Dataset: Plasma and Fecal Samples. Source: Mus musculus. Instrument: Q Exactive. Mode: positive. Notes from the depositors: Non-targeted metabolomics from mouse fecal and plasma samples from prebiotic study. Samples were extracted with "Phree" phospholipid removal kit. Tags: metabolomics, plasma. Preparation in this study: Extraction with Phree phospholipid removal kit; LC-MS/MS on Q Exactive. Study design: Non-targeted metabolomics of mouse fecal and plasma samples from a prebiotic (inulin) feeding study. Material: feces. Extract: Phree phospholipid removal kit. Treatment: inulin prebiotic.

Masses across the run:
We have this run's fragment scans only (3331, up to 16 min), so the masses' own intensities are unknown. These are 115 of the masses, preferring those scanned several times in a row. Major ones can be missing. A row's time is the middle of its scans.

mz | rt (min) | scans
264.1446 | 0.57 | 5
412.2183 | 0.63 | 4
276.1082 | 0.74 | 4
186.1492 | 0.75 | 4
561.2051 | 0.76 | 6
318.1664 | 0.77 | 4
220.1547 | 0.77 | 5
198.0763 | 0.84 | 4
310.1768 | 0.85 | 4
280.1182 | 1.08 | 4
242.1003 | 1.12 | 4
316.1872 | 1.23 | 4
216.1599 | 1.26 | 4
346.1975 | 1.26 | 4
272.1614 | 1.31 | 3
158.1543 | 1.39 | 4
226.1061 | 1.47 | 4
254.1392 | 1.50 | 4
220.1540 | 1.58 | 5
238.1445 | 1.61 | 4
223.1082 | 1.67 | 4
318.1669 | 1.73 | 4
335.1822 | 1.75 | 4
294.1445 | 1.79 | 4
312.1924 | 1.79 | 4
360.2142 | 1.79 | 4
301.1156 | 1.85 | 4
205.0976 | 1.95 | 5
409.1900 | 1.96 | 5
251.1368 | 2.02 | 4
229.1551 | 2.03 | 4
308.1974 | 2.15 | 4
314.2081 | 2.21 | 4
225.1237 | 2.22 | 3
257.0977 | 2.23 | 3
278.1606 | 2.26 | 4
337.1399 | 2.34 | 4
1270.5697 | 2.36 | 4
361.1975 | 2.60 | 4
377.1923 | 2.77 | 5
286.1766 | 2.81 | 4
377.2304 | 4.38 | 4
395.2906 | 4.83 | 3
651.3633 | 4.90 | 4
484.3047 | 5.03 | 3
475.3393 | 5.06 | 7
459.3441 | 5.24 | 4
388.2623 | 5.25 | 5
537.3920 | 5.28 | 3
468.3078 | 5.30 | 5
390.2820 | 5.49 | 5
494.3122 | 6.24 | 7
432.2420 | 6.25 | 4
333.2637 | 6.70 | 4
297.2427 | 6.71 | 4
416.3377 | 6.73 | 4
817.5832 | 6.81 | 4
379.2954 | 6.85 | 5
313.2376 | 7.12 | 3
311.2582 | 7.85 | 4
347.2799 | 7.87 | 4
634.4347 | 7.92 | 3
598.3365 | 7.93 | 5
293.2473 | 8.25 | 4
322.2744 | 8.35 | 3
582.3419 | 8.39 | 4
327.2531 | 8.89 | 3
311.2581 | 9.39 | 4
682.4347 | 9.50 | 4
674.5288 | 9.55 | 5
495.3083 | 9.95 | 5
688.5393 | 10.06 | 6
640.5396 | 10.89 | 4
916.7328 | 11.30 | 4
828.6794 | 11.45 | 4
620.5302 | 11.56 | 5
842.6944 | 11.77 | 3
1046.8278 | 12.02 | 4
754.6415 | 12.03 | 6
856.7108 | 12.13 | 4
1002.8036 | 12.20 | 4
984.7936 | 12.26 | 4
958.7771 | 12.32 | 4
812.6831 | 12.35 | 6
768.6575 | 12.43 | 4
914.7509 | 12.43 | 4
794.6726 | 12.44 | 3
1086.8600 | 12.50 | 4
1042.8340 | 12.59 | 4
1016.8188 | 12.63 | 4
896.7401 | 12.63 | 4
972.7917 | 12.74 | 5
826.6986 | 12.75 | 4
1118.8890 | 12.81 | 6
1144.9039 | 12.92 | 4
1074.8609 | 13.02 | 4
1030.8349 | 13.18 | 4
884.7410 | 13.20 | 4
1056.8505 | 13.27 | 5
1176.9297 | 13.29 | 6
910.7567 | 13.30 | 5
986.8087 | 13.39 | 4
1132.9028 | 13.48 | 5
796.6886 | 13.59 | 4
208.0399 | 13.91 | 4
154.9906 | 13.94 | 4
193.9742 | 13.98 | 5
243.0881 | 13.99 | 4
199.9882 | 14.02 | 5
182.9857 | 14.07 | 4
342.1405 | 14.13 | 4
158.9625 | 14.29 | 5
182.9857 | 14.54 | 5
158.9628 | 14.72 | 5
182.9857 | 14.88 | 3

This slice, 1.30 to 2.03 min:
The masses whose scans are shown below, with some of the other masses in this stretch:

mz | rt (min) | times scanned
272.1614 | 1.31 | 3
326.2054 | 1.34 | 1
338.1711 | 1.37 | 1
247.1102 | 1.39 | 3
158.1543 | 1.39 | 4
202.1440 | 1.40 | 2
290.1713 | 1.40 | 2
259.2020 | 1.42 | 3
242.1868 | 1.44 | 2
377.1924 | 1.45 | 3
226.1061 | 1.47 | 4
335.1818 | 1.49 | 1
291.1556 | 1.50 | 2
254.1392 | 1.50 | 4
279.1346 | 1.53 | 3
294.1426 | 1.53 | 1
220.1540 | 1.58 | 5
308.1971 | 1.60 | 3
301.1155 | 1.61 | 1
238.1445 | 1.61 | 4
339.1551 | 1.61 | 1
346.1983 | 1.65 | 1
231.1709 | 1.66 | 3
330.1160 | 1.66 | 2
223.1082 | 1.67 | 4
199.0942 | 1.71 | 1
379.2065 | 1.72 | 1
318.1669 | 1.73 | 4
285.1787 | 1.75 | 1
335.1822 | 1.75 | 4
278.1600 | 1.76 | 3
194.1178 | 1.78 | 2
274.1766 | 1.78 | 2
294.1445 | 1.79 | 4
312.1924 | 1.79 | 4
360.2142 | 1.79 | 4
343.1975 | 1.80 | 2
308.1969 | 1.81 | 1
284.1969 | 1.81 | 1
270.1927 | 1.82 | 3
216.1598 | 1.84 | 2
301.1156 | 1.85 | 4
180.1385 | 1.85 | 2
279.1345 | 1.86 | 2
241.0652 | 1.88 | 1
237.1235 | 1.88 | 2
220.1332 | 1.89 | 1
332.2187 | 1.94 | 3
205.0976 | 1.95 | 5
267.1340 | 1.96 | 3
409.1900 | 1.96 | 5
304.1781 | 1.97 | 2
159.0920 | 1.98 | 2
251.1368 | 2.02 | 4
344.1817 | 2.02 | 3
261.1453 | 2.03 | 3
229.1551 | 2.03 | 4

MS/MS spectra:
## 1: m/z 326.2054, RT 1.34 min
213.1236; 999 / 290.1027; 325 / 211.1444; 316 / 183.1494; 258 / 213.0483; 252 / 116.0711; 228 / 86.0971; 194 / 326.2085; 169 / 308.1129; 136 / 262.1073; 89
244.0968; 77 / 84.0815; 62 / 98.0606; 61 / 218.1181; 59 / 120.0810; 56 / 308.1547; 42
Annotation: [M+H]+ of C16H27N3O4; a weak lead is Ile-Pro-Pro, CCC(C)C(N)C(=O)N1CCCC1C(=O)N1CCCC1C(=O)O or something close to it. Class: Polypeptides.
Peak formulas, by exact mass:
326.2085 C16H28N3O4+ (precursor)
218.1181 C13H16NO2+
213.1236 C10H17N2O3+ (loss of C6H11NO)
211.1444 C11H19N2O2+ (loss of C5H9NO2)
183.1494 C10H19N2O+ (loss of C6H9NO3)
120.0810 C8H10N+
116.0711 C5H10NO2+
98.0606 C5H8NO+
86.0971 C5H12N+
84.0815 C5H10N+
Ranked candidates for C16H27N3O4 [M+H]+:
Ile-Pro-Pro, CCC(C)C(N)C(=O)N1CCCC1C(=O)N1CCCC1C(=O)O: 0.24
Leu-Pro-Pro, CC(C)CC(N)C(=O)N1CCCC1C(=O)N1CCCC1C(=O)O: 0.22
something else: 0.54

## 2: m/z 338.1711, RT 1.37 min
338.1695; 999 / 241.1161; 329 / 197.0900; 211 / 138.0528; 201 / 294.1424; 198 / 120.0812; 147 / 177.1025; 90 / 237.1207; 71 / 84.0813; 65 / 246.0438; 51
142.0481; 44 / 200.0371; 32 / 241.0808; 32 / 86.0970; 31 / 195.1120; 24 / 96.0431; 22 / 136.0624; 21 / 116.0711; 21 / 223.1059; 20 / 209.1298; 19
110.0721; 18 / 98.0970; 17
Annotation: Likely formula C14H25N3O5 ([M+Na]+, ion C14H25N3NaO5+). This ion alone may not settle the call.
Peak formulas, by exact mass:
338.1695 C14H25N3NaO5+ (precursor)
294.1424 C12H21N3NaO4+ (loss of C2H4O)
241.1161 C9H18N2NaO4+ (loss of C5H7NO)
241.0808 C8H14N2NaO5+ (loss of C6H11N)
237.1207 C10H18N2NaO3+ (loss of C4H7NO2)
223.1059 C9H16N2NaO3+ (loss of C5H9NO2)
209.1298 C11H17N2O2+ (loss of C3H8NNaO3)
197.0900 C7H14N2NaO3+ (loss of C7H11NO2)
177.1025 C10H13N2O+
142.0481 C4H9NNaO3+ (loss of C10H16N2O2)
138.0528 C5H9NNaO2+
120.0812 C8H10N+
116.0711 C5H10NO2+
110.0721 C5H8N3+
98.0970 C6H12N+
96.0431 C3H7NNaO+
86.0970 C5H12N+
84.0813 C5H10N+

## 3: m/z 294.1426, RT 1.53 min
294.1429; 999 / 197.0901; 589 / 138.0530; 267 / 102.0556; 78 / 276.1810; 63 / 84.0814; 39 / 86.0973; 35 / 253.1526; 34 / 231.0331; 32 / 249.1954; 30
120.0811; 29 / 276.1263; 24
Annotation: [M+Na]+ of C12H21N3O4; a weak lead is Gly-Val-Pro, CC(C)C(NC(=O)CN)C(=O)N1CCCC1C(=O)O or something close to it. Class: Carboxylic acids and derivatives.
Peak formulas, by exact mass:
294.1429 C12H21N3NaO4+ (precursor)
197.0901 C7H14N2NaO3+ (loss of C5H7NO)
138.0530 C5H9NNaO2+ (loss of C7H12N2O2)
120.0811 C8H10N+ (loss of C4H11N2NaO4)
102.0556 C4H8NO2+ (loss of C8H13N2NaO2)
86.0973 C5H12N+
84.0814 C5H10N+

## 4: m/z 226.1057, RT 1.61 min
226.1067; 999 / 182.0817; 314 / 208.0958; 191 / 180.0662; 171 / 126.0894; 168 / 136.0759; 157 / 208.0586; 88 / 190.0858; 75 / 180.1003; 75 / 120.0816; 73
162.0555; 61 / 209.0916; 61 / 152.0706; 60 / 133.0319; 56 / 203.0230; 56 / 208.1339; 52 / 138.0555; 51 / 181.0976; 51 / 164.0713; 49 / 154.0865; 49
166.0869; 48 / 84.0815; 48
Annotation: Tentative composition C9H17NNaO4+.

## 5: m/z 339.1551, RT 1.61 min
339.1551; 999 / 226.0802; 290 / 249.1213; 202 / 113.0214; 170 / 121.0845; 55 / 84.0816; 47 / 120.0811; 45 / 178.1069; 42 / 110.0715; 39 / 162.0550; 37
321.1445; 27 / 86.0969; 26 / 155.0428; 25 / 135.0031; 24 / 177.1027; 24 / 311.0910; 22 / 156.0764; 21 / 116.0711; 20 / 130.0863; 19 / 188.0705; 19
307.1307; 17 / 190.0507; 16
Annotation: Composition C16H23N2O6+; not identified further. This ion alone may not settle the call.

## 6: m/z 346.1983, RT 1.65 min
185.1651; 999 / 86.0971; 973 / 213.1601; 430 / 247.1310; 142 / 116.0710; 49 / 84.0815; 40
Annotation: Likely formula C15H27N3O6 ([M+H]+, ion C15H28N3O6+). Class: Polypeptides.
Peak formulas, by exact mass:
247.1310 C13H17N3O2+•
213.1601 C11H21N2O2+ (loss of C4H7NO4)
185.1651 C10H21N2O+ (loss of C5H7NO5)
116.0710 C5H10NO2+
86.0971 C5H12N+
84.0815 C5H10N+

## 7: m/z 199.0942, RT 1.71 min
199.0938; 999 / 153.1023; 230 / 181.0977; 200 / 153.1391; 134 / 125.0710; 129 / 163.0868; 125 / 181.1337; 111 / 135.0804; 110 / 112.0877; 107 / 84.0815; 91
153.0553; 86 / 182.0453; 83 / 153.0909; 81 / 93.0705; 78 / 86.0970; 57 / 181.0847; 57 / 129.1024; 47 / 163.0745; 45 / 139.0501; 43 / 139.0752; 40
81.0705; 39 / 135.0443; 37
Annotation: Precursor loses H2O to 181.0847. By mass alone: 153.0553 C8H9O3+, 139.0501 C6H7N2O2+. No confident formula. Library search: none.

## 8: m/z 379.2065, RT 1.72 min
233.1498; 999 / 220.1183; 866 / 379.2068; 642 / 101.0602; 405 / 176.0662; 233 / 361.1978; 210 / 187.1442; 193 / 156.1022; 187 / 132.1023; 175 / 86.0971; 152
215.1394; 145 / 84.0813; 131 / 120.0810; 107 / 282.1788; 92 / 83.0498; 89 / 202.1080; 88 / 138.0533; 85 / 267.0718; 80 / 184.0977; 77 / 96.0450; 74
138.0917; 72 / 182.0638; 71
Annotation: Likely formula C16H30N2O8 ([M+H]+, ion C16H31N2O8+). Class: Carboxylic acids and derivatives.
Peak formulas, by exact mass:
379.2068 C16H31N2O8+ (precursor)
361.1978 C16H29N2O7+ (loss of H2O)
233.1498 C10H21N2O4+ (loss of C6H10O4)
220.1183 C9H18NO5+ (loss of C7H13NO3)
215.1394 C10H19N2O3+ (loss of C6H12O5)
202.1080 C9H16NO4+ (loss of C7H15NO4)
187.1442 C9H19N2O2+ (loss of C7H12O6)
184.0977 C9H14NO3+ (loss of C7H17NO5)
156.1022 C8H14NO2+
138.0917 C8H12NO+
132.1023 C6H14NO2+
120.0810 C8H10N+
101.0602 C5H9O2+
96.0450 C5H6NO+
86.0971 C5H12N+
84.0813 C5H10N+
83.0498 C5H7O+

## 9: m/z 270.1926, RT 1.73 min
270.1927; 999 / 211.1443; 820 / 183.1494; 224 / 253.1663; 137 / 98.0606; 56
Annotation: [M+H]+ of C12H23N5O2; a weak lead is cyclo(L-Leu-Arg), CC(C)CC1NC(=O)C(CCCNC(=N)N)NC1=O or something close to it. Class: Carboxylic acids and derivatives.
Peak formulas, by exact mass:
270.1927 C12H24N5O2+ (precursor)
253.1663 C12H21N4O2+ (loss of NH3)
211.1443 C11H19N2O2+ (loss of CH5N3)
183.1494 C10H19N2O+ (loss of C2H5N3O)
98.0606 C5H8NO+ (loss of C7H16N4O)
Ranked candidates for C12H23N5O2 [M+H]+:
cyclo(L-Leu-Arg), CC(C)CC1NC(=O)C(CCCNC(=N)N)NC1=O: 0.36
CCC(C)C1NC(=O)C(CCCNC(=N)N)NC1=O (in silico): 0.08
something else: 0.56

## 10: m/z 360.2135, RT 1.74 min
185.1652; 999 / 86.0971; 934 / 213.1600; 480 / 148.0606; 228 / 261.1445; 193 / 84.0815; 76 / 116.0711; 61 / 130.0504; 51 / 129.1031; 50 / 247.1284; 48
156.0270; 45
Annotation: Likely formula C16H29N3O6 ([M+H]+, ion C16H30N3O6+). Class: Polypeptides.
Peak formulas, by exact mass:
261.1445 C11H21N2O5+ (loss of C5H9NO)
247.1284 C10H19N2O5+ (loss of C6H11NO)
213.1600 C11H21N2O2+ (loss of C5H9NO4)
185.1652 C10H21N2O+ (loss of C6H9NO5)
148.0606 C5H10NO4+
130.0504 C5H8NO3+
129.1031 C6H13N2O+
116.0711 C5H10NO2+
86.0971 C5H12N+
84.0815 C5H10N+
Ranked candidates for C16H29N3O6 [M+H]+:
Leu-Val-Glu, CC(C)CC(N)C(=O)NC(C(=O)NC(CCC(=O)O)C(=O)O)C(C)C: 0.18
Ile-Val-Glu, CCC(C)C(N)C(=O)NC(C(=O)NC(CCC(=O)O)C(=O)O)C(C)C: 0.09
Val-Leu-Glu, CC(C)CC(NC(=O)C(N)C(C)C)C(=O)NC(CCC(=O)O)C(=O)O: 0.04
something else: 0.69

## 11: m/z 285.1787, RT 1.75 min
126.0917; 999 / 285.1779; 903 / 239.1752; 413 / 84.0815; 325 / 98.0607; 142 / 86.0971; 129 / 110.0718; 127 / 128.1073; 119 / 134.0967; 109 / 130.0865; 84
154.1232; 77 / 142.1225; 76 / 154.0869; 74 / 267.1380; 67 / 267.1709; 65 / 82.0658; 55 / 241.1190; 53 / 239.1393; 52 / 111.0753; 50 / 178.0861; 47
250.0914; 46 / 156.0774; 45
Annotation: By mass alone: 128.1073 C7H14NO+, 86.0971 C5H12N+, 84.0815 C5H10N+, 82.0658 C5H8N+. No confident formula. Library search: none.

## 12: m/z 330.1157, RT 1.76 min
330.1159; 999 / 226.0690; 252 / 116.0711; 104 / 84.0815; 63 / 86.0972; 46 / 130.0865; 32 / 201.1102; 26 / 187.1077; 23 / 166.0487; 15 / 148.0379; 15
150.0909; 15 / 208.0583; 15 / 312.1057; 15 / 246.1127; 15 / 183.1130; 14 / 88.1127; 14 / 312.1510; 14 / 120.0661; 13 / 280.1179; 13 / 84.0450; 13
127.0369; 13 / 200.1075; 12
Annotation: Likely formula C12H21NO8 ([M+Na]+, ion C12H21NNaO8+). Class: Organooxygen compounds.
Peak formulas, by exact mass:
330.1159 C12H21NNaO8+ (precursor)
312.1057 C12H19NNaO7+ (loss of H2O)
226.0690 C8H13NNaO5+ (loss of C4H8O3)
208.0583 C8H11NNaO4+ (loss of C4H10O4)
201.1102 C8H18NaO4+ (loss of C4H3NO4)
166.0487 C6H9NNaO3+ (loss of C6H12O5)
150.0909 C9H12NO+
148.0379 C6H7NNaO2+ (loss of C6H14O6)
130.0865 C6H12NO2+
127.0369 C4H8NaO3+
120.0661 C4H10NO3+
116.0711 C5H10NO2+
88.1127 C5H14N+
86.0972 C5H12N+
84.0815 C5H10N+
84.0450 C4H6NO+

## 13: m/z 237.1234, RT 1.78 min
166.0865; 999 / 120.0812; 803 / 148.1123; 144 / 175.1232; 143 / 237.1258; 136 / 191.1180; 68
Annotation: Likely formula C12H16N2O3 ([M+H]+, ion C12H17N2O3+). Class: Carboxylic acids and derivatives.
Peak formulas, by exact mass:
237.1258 C12H17N2O3+ (precursor)
191.1180 C11H15N2O+ (loss of CH2O2)
175.1232 C11H15N2+ (loss of CH2O3)
166.0865 C9H12NO2+ (loss of C3H5NO)
148.1123 C10H14N+ (loss of C2H3NO3)
120.0812 C8H10N+ (loss of C4H7NO3)
Ranked candidates for C12H16N2O3 [M+H]+:
Ala-phe, CC(N)C(=O)NC(Cc1ccccc1)C(=O)O: 0.30
something else: 0.70

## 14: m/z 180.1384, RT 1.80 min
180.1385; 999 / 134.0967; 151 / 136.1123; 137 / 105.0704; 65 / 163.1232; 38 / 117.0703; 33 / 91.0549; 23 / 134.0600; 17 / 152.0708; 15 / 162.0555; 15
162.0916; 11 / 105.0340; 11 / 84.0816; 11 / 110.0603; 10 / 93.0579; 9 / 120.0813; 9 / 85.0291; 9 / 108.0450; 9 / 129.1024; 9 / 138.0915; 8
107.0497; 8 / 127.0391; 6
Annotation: Composition C11H18NO+; not identified further.
Peak formulas, by exact mass:
180.1385 C11H18NO+ (precursor)
138.0915 C8H12NO+ (loss of C3H6)
136.1123 C9H14N+ (loss of C2H4O)
134.0967 C9H12N+ (loss of C2H6O)
120.0813 C8H10N+ (loss of C3H8O)
117.0703 C9H9+
110.0603 C6H8NO+ (loss of C5H10)
108.0450 C6H6NO+ (loss of C5H12)
107.0497 C7H7O+ (loss of C4H11N)
105.0704 C8H9+ (loss of C3H9NO)
91.0549 C7H7+ (loss of C4H11NO)
84.0816 C5H10N+ (loss of C6H8O)

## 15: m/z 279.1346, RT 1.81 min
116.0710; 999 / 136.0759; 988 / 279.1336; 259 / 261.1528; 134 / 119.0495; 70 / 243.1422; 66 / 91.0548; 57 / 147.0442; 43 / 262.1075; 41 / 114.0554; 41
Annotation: [M+H]+ of tyrosyl-proline (C14H18N2O4); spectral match. NC(Cc1ccc(O)cc1)C(=O)N1CCCC1C(=O)O. Compound class: Organic acids and derivatives > Carboxylic acids and derivatives.
Peak formulas, by exact mass:
279.1336 C14H19N2O4+ (precursor)
262.1075 C14H16NO4+ (loss of NH3)
147.0442 C9H7O2+ (loss of C5H12N2O2)
136.0759 C8H10NO+ tyrosine immonium
119.0495 C8H7O+ (loss of C6H12N2O3)
116.0710 C5H10NO2+ (piece *N1CCCC1C(=O)O)
114.0554 C5H8NO2+ (piece *N1CCCC1C(=O)O)
91.0548 C7H7+ benzyl/tropylium

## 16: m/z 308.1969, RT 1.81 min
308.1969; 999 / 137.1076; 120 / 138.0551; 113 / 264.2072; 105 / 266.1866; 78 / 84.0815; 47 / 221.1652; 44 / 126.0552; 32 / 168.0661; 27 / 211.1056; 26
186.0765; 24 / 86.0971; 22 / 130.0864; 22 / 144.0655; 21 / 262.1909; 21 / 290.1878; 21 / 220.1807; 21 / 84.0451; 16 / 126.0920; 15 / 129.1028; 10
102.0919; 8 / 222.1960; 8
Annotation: Likely formula C16H25N3O3 ([M+H]+, ion C16H26N3O3+). Class: Carboxylic acids and derivatives.
Peak formulas, by exact mass:
308.1969 C16H26N3O3+ (precursor)
290.1878 C16H24N3O2+ (loss of H2O)
266.1866 C14H24N3O2+ (loss of C2H2O)
264.2072 C15H26N3O+ (loss of CO2)
262.1909 C15H24N3O+ (loss of CH2O2)
222.1960 C13H24N3+ (loss of C3H2O3)
221.1652 C13H21N2O+ (loss of C3H5NO2)
220.1807 C13H22N3+ (loss of C3H4O3)
168.0661 C8H10NO3+ (loss of C8H16N2)
144.0655 C6H10NO3+ (loss of C10H16N2)
138.0551 C7H8NO2+ (loss of C9H18N2O)
137.1076 C8H13N2+ (loss of C8H13NO3)
130.0864 C6H12NO2+ (loss of C10H14N2O)
129.1028 C6H13N2O+ (loss of C10H13NO2)
126.0920 C7H12NO+ (loss of C9H14N2O2)
126.0552 C6H8NO2+ (loss of C10H18N2O)
102.0919 C5H12NO+
86.0971 C5H12N+
84.0815 C5H10N+
84.0451 C4H6NO+
Ranked candidates for C16H25N3O3 [M+H]+:
CC(=O)NC(CCCCNCCCc1cccnc1)C(=O)O (in silico): 0.17
something else: 0.83

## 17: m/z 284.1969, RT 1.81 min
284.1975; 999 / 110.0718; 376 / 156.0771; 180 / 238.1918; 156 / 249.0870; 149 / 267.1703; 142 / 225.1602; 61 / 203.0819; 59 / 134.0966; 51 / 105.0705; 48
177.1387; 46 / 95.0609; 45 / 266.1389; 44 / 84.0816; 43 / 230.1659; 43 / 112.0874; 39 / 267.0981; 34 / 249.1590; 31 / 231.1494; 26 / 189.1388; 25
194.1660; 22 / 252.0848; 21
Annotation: Likely formula C14H25N3O3 ([M+H]+, ion C14H26N3O3+). Class: Carboxylic acids and derivatives.
Peak formulas, by exact mass:
284.1975 C14H26N3O3+ (precursor)
267.1703 C14H23N2O3+ (loss of NH3)
249.1590 C14H21N2O2+ (loss of H2O + NH3)
238.1918 C13H24N3O+ (loss of CH2O2)
231.1494 C14H19N2O+ (loss of 2 H2O + NH3)
230.1659 C14H20N3+ (loss of 3 H2O)
225.1602 C12H21N2O2+ (loss of C2H5NO)
194.1660 C11H20N3+ (loss of C3H6O3)
189.1388 C12H17N2+
177.1387 C11H17N2+ (loss of C3H9NO3)
156.0771 C6H10N3O2+ (loss of C8H16O)
134.0966 C9H12N+ (loss of C5H14N2O3)
112.0874 C5H10N3+ (loss of C9H16O3)
110.0718 C5H8N3+ (loss of C9H18O3)
105.0705 C8H9+ (loss of C6H17N3O3)
95.0609 C5H7N2+ (loss of C9H19NO3)
84.0816 C5H10N+

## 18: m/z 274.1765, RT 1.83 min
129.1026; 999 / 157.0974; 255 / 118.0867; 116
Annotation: [M+H]+ of C12H23N3O4; a weak lead is Gly-Val-Val, CC(C)C(NC(=O)C(NC(=O)CN)C(C)C)C(=O)O or something close to it.
Peak formulas, by exact mass:
157.0974 C7H13N2O2+ (loss of C5H11NO2)
129.1026 C6H13N2O+ (loss of C6H11NO3)
118.0867 C5H12NO2+ (loss of C7H12N2O2)

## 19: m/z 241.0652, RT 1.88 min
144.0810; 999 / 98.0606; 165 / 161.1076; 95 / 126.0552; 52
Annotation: Likely 2-(1H-indol-3-yl)ethylsulfamic acid, O=S(=O)(O)NCCc1c[nH]c2ccccc12 (C10H12N2O3S, [M+H]+).
Peak formulas, by exact mass:
161.1076 C10H13N2+ (piece *NCCc1c[nH]c2ccccc12)
144.0810 C10H10N+ (piece *CCc1c[nH]c2ccccc12)
126.0552 C6H8NO2+ (loss of C4H5NOS)
98.0606 C5H8NO+ (loss of C5H5NO2S)
Ranked candidates for C10H12N2O3S [M+H]+:
2-(1H-indol-3-yl)ethylsulfamic acid, O=S(=O)(O)NCCc1c[nH]c2ccccc12: 0.74
something else: 0.26

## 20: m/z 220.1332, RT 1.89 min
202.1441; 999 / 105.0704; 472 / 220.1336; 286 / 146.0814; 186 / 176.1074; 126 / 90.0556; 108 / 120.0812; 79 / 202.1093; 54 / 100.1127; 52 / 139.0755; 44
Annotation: Tentative composition C13H18NO2+. A better scan would help confirm this. Much of the strong signal is not assigned to this ion.

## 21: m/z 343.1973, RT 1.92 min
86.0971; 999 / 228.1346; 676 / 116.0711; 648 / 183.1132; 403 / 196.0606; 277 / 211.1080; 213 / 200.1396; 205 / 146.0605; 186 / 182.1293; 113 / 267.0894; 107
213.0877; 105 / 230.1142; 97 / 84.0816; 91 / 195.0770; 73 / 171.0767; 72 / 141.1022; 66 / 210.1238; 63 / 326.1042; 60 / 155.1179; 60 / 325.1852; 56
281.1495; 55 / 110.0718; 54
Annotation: [M+H]+ of C15H26N4O5; a weak lead is Leu-Asn-Pro, CC(C)CC(N)C(=O)NC(CC(N)=O)C(=O)N1CCCC1C(=O)O or something close to it. Class: Polypeptides.
Peak formulas, by exact mass:
281.1495 C14H21N2O4+ (loss of CH6N2O)
230.1142 C9H16N3O4+ (loss of C6H11NO)
228.1346 C10H18N3O3+ (loss of C5H9NO2)
213.0877 C9H13N2O4+ (loss of C6H14N2O)
211.1080 C10H15N2O3+ (loss of C5H12N2O2)
210.1238 C10H16N3O2+ (loss of C5H11NO3)
200.1396 C9H18N3O2+ (loss of C6H9NO3)
196.0606 C9H10NO4+ (loss of C6H17N3O)
195.0770 C9H11N2O3+ (loss of C6H16N2O2)
183.1132 C9H15N2O2+ (loss of C6H12N2O3)
182.1293 C9H16N3O+ (loss of C6H11NO4)
171.0767 C7H11N2O3+ (loss of C8H16N2O2)
155.1179 C8H15N2O+ (loss of C7H12N2O4)
146.0605 C9H8NO+
141.1022 C7H13N2O+
116.0711 C5H10NO2+
110.0718 C5H8N3+
86.0971 C5H12N+
84.0816 C5H10N+

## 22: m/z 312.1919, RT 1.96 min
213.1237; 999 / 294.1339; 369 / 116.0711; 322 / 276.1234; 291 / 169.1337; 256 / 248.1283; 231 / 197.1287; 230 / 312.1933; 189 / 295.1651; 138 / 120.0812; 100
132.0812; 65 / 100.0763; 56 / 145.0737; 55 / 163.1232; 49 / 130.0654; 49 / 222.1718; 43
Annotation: [M+H]+ of C15H25N3O4; probably Val-pro-pro, CC(C)C(N)C(=O)N1CCCC1C(=O)N1CCCC1C(=O)O or a near isomer.
Peak formulas, by exact mass:
312.1933 C15H26N3O4+ (precursor)
295.1651 C15H23N2O4+ (loss of NH3)
248.1283 C14H18NO3+
213.1237 C10H17N2O3+ (loss of C5H9NO)
197.1287 C10H17N2O2+ (loss of C5H9NO2)
169.1337 C9H17N2O+ (loss of C6H9NO3)
163.1232 C10H15N2+ (loss of C5H11NO4)
132.0812 C9H10N+ (loss of C6H16N2O4)
130.0654 C9H8N+
120.0812 C8H10N+ (loss of C7H16N2O4)
116.0711 C5H10NO2+ (loss of C10H16N2O2)
100.0763 C5H10NO+
Ranked candidates for C15H25N3O4 [M+H]+:
Val-pro-pro, CC(C)C(N)C(=O)N1CCCC1C(=O)N1CCCC1C(=O)O: 0.46
something else: 0.54

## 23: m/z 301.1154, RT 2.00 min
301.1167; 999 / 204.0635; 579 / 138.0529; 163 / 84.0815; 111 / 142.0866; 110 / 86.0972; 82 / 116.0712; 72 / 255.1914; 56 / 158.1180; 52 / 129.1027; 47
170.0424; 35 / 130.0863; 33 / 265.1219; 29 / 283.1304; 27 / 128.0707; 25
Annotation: Appears at about the same time as scan 15, and together they fit one molecule, C14H18N2O4, as [M+H]+ there and [M+Na]+ here. That would make the ion C14H18N2NaO4+.
Peak formulas, by exact mass:
301.1167 C14H18N2NaO4+ (precursor)
204.0635 C9H11NNaO3+ (loss of C5H7NO)
170.0424 C5H9NNaO4+ (loss of C9H9N)
158.1180 C8H16NO2+ (loss of C6H2NNaO2)
142.0866 C7H12NO2+ (loss of C7H6NNaO2)
138.0529 C5H9NNaO2+ (loss of C9H9NO2)
130.0863 C6H12NO2+ (loss of C8H6NNaO2)
129.1027 C6H13N2O+ (loss of C8H5NaO3)
128.0707 C6H10NO2+ (loss of C8H8NNaO2)
116.0712 C5H10NO2+ (loss of C9H8NNaO2)
86.0972 C5H12N+
84.0815 C5H10N+
Ranked candidates for C14H18N2O4 [M+Na]+:
prolyltyrosine, O=C(O)C(Cc1ccc(O)cc1)NC(=O)C1CCCN1: 0.33
tyrosyl-proline, NC(Cc1ccc(O)cc1)C(=O)N1CCCC1C(=O)O: 0.03
something else: 0.64

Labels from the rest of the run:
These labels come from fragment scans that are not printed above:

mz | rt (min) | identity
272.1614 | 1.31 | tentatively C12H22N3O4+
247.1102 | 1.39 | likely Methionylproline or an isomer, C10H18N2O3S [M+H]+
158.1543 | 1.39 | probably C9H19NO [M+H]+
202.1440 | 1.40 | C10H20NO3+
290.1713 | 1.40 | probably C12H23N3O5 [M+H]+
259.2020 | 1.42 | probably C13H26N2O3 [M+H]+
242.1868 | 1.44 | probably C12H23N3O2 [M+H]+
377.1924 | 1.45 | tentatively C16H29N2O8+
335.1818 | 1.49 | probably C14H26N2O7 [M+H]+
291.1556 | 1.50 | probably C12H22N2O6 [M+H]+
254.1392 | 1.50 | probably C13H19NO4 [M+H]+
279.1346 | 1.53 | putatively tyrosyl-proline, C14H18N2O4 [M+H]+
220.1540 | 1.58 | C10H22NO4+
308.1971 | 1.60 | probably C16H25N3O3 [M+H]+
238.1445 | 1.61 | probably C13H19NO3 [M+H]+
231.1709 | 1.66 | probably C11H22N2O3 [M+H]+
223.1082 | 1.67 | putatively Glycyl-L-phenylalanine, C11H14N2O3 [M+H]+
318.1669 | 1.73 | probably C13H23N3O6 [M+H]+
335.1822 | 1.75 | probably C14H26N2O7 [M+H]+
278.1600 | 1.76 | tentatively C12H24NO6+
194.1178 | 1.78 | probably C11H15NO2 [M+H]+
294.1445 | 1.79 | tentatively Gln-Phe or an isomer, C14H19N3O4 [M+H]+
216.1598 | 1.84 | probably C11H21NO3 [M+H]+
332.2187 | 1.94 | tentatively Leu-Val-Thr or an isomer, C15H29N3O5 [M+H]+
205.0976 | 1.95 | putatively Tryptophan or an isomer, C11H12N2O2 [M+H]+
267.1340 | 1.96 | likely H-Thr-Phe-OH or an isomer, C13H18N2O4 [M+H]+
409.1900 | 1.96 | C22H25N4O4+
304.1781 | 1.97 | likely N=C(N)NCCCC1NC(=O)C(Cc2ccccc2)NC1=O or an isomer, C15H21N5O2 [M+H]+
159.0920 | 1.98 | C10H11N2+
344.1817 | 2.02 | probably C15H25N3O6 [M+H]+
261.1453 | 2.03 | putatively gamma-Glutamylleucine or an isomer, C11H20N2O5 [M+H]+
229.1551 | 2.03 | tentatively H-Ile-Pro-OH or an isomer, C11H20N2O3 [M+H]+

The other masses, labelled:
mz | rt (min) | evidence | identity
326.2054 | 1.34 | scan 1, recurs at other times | tentatively Ile-Pro-Pro or an isomer, C16H27N3O4 [M+H]+ (perhaps background, or a peak's tail)
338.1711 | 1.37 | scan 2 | probably C14H25N3O5 [M+Na]+
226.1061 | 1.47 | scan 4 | tentatively C9H17NNaO4+
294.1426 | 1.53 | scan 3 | tentatively Gly-Val-Pro or an isomer, C12H21N3O4 [M+Na]+
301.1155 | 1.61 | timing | probably [M+Na]+ of the molecule that gives 279.1346 (putatively tyrosyl-proline)
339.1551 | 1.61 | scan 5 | probably C16H23N2O6+
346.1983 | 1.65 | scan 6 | probably C15H27N3O6 [M+H]+
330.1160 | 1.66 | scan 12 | probably C12H21NO8 [M+Na]+
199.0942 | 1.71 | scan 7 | not assigned
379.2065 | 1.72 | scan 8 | probably C16H30N2O8 [M+H]+
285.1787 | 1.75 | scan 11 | not assigned
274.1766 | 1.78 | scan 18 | tentatively Gly-Val-Val or an isomer, C12H23N3O4 [M+H]+
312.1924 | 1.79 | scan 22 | likely Val-pro-pro or an isomer, C15H25N3O4 [M+H]+
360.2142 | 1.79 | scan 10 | probably C16H29N3O6 [M+H]+
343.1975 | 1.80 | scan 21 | tentatively Leu-Asn-Pro or an isomer, C15H26N4O5 [M+H]+
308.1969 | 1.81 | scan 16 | probably C16H25N3O3 [M+H]+
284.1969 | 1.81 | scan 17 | probably C14H25N3O3 [M+H]+
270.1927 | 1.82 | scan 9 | tentatively cyclo(L-Leu-Arg) or an isomer, C12H23N5O2 [M+H]+
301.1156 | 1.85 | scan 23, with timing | probably [M+Na]+ of the molecule that gives 279.1345 (putatively tyrosyl-proline)
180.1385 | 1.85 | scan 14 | C11H18NO+
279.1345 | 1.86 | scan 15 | putatively tyrosyl-proline, C14H18N2O4 [M+H]+
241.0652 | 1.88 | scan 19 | likely 2-(1H-indol-3-yl)ethylsulfamic acid, C10H12N2O3S [M+H]+
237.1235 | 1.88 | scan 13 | probably C12H16N2O3 [M+H]+
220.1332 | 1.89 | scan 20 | tentatively C13H18NO2+ (the spectrum may be mixed)
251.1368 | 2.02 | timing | probably [M+Na]+ of the molecule that gives 229.1551 (tentatively H-Ile-Pro-OH or an isomer)

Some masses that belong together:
- At 1.53 min, 2 masses probably come from one molecule, putatively tyrosyl-proline (C14H18N2O4): 279.1346 [M+H]+ and 301.1155 [M+Na]+.
- At 1.86 min, 2 masses probably come from one molecule, putatively tyrosyl-proline (C14H18N2O4): 279.1345 [M+H]+ and 301.1156 [M+Na]+.
- At 2.03 min, 2 masses probably come from one molecule, tentatively H-Ile-Pro-OH or an isomer (C11H20N2O3): 229.1551 [M+H]+ and 251.1368 [M+Na]+.